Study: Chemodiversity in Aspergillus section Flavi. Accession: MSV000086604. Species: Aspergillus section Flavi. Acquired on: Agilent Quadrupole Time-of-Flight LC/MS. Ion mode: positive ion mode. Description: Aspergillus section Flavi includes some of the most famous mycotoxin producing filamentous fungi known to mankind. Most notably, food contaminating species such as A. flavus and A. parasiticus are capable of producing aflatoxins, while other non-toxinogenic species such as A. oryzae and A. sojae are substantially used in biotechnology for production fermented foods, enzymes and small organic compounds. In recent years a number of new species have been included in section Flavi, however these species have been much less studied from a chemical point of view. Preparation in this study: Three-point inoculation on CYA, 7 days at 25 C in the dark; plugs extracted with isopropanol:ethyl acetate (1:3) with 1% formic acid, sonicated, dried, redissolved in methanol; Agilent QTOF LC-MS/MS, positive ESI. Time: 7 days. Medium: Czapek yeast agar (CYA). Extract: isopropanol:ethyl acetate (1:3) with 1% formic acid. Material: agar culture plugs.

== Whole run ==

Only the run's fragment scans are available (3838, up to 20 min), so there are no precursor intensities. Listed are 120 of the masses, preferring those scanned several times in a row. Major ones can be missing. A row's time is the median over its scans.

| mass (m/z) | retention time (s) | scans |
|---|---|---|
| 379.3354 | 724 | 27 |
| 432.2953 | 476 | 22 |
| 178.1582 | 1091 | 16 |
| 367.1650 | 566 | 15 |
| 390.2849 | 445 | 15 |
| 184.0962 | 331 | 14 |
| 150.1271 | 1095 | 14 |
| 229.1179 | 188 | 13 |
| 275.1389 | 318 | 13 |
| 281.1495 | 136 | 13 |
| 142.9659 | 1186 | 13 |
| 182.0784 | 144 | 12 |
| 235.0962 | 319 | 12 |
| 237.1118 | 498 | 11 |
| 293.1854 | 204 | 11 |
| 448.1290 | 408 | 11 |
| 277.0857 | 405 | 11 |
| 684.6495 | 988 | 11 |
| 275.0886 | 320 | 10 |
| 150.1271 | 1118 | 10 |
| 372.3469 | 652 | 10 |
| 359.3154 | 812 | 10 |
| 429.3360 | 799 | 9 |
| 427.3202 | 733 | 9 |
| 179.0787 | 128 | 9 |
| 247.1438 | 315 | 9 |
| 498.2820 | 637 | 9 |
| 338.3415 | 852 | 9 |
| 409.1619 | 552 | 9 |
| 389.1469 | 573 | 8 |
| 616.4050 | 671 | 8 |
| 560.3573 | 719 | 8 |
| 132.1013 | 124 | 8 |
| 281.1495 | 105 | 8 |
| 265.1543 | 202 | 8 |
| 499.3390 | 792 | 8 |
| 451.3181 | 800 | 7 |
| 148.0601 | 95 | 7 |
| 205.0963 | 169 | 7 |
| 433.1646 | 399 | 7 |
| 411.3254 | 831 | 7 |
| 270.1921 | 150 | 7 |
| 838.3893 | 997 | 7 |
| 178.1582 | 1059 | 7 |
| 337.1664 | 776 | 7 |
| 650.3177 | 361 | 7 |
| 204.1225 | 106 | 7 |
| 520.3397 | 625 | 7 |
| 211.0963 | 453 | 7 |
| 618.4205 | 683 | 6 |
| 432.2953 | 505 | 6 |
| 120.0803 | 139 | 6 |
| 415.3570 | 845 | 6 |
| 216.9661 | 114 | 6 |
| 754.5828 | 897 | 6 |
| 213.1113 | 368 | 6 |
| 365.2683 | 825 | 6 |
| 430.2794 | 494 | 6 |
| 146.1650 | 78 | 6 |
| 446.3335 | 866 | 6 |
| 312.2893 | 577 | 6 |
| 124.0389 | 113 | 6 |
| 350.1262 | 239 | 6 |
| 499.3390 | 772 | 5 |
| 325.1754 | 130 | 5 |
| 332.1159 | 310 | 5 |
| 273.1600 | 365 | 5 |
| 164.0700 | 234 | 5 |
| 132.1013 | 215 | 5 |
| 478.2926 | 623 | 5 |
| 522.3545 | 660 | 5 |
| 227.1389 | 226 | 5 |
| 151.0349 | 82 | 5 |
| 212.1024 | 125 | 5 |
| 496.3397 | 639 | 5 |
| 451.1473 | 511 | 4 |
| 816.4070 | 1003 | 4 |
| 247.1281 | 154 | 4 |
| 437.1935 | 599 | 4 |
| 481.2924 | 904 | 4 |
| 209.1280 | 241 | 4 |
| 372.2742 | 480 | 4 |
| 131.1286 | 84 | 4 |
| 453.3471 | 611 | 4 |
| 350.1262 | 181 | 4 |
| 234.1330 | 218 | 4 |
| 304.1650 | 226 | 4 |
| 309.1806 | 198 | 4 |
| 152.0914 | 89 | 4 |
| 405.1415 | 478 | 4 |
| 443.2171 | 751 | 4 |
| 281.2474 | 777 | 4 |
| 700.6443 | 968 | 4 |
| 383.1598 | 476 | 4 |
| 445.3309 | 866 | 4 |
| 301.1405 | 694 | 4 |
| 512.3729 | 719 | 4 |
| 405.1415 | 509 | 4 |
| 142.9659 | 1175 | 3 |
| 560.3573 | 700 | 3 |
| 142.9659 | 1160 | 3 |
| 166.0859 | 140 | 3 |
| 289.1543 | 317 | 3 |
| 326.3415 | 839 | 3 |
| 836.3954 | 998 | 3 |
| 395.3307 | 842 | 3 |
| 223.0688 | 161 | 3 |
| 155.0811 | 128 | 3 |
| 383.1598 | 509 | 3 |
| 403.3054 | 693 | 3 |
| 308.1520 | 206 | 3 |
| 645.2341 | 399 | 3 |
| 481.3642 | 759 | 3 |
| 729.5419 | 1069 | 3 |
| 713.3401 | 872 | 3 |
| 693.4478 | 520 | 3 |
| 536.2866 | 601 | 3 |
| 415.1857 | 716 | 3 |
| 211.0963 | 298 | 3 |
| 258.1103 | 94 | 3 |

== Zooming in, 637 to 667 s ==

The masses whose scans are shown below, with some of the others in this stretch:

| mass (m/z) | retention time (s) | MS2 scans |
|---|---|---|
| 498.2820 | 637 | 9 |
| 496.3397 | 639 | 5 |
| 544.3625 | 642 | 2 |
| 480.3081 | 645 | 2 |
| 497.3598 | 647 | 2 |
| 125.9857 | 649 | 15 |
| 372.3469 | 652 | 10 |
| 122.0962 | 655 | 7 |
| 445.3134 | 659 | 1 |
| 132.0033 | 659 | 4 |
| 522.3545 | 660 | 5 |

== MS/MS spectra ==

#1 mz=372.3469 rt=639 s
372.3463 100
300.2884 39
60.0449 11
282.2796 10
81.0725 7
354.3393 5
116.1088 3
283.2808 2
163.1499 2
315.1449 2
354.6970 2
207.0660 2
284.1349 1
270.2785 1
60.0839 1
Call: Ion C22H46NO3+, likely [M+H]+ of C22H45NO3; structure open. This scan alone may not settle the call.
Annotated peaks:
  60.0449 C2H6NO+
  282.2796 C18H36NO+ (C4H10O2 lost)
  300.2884 C18H38NO2+ (C4H8O lost)
  372.3463 C22H46NO3+ precursor

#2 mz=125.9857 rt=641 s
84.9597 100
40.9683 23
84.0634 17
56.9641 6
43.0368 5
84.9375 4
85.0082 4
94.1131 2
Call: Reads as inorganic or metal-containing ion.

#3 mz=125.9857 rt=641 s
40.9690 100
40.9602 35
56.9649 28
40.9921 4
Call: Reads as inorganic or metal-containing ion.

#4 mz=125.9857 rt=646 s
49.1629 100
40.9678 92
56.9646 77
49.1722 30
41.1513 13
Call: Reads as inorganic or metal-containing ion. This scan alone may not settle the call.

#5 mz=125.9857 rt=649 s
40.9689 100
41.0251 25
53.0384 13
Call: Reads as inorganic or metal-containing ion. This scan alone may not settle the call.

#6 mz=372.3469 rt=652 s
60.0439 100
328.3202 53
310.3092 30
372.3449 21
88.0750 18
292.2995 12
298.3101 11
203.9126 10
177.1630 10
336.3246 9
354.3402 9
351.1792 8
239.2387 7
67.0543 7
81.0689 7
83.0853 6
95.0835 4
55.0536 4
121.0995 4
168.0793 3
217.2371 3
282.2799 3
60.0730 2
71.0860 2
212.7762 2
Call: Best ion formula, uncertain: C22H46NO3+.
Annotated peaks:
  60.0439 C2H6NO+
  67.0543 C5H7+
  81.0689 C6H9+
  83.0853 C6H11+
  88.0750 C4H10NO+
  177.1630 C13H21+
  292.2995 C20H38N+
  298.3101 C19H40NO+ (C3H6O2 lost)
  310.3092 C20H40NO+ (C2H6O2 lost)
  328.3202 C20H42NO2+ (C2H4O lost)
  336.3246 C22H42NO+ (2 H2O lost)
  372.3449 C22H46NO3+ precursor

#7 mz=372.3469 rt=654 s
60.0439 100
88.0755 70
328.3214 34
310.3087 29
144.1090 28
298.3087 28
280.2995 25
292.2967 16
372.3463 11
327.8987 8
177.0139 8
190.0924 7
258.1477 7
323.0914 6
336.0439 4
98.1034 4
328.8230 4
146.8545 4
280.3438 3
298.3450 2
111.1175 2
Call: Best ion formula, uncertain: C22H46NO3+.
Annotated peaks:
  60.0439 C2H6NO+
  88.0755 C4H10NO+
  280.2995 C19H38N+ (C3H8O3 lost)
  298.3087 C19H40NO+ (C3H6O2 lost)
  310.3087 C20H40NO+ (C2H6O2 lost)
  328.3214 C20H42NO2+ (C2H4O lost)
  372.3463 C22H46NO3+ precursor

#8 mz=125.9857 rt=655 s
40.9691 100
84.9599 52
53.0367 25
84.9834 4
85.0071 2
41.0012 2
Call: Reads as inorganic or metal-containing ion. This scan alone may not settle the call.

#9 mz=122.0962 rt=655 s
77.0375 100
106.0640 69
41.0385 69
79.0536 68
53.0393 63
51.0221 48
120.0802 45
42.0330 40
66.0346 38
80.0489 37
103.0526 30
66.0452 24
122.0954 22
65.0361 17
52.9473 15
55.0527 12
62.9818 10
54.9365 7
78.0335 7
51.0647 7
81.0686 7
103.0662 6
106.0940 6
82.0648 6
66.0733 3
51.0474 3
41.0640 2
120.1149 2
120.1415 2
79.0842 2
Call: The ion is C8H12N+. This scan alone may not settle the call.
Annotated peaks:
  41.0385 C3H5+ (C5H7N lost)
  42.0330 C2H4N+ (C6H8 lost)
  51.0221 C4H3+ (C4H9N lost)
  53.0393 C4H5+ (C4H7N lost)
  66.0346 C4H4N+ (C4H8 lost)
  77.0375 C6H5+ (C2H7N lost)
  78.0335 C5H4N+ (C3H8 lost)
  79.0536 C6H7+ (C2H5N lost)
  80.0489 C5H6N+ (C3H6 lost)
  82.0648 C5H8N+ (C3H4 lost)
  106.0640 C7H8N+ (CH4 lost)
  122.0954 C8H12N+ precursor

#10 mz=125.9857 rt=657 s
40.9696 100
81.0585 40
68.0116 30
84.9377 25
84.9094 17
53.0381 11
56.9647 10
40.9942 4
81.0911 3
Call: Reads as inorganic or metal-containing ion. This scan alone may not settle the call.

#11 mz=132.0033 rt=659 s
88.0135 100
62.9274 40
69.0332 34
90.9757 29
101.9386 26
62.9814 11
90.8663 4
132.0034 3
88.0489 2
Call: Reads as salt cluster ion (C3H4NO2Na2+). This scan alone may not settle the call.

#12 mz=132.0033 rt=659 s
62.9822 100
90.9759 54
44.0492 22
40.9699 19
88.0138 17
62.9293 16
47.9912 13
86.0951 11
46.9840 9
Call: Reads as salt cluster ion (C3H4NO2Na2+).

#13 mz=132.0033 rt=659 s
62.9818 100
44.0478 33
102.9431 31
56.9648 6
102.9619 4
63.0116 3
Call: Reads as inorganic or metal-containing ion.

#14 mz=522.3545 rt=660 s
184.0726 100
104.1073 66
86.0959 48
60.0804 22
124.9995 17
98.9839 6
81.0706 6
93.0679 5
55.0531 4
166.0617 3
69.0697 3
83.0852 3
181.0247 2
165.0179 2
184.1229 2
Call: Lipid: LPC 18:1 (C26H52NO7P, [M+H]+).
Annotated peaks:
  60.0804 C3H10N+
  81.0706 C6H9+
  86.0959 C5H12N+
  98.9839 H4O4P+
  104.1073 C5H14NO+
  124.9995 C2H6O4P+
  184.0726 C5H15NO4P+

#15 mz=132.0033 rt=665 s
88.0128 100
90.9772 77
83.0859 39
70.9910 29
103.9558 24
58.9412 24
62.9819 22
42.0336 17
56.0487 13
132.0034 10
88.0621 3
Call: Reads as salt cluster ion (C3H4NO2Na2+). This scan alone may not settle the call.

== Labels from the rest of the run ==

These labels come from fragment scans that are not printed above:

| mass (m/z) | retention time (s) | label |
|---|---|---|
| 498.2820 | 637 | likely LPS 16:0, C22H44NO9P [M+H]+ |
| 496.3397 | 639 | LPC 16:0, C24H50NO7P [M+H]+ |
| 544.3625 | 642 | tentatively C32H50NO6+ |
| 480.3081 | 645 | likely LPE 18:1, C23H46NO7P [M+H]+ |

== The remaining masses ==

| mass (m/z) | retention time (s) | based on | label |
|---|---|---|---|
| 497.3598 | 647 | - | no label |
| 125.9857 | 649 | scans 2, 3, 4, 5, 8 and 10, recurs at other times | probably an inorganic or metal-containing ion (perhaps background, or a peak's tail) |
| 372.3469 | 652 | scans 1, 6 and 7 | probably C22H45NO3 [M+H]+ |
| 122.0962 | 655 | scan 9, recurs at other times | probably C8H12N+ (perhaps background, or a peak's tail) |
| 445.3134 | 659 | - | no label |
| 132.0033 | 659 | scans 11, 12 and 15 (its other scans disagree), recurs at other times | probably a salt cluster ion (perhaps background, or a peak's tail) |
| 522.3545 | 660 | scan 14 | LPC 18:1, C26H52NO7P [M+H]+ |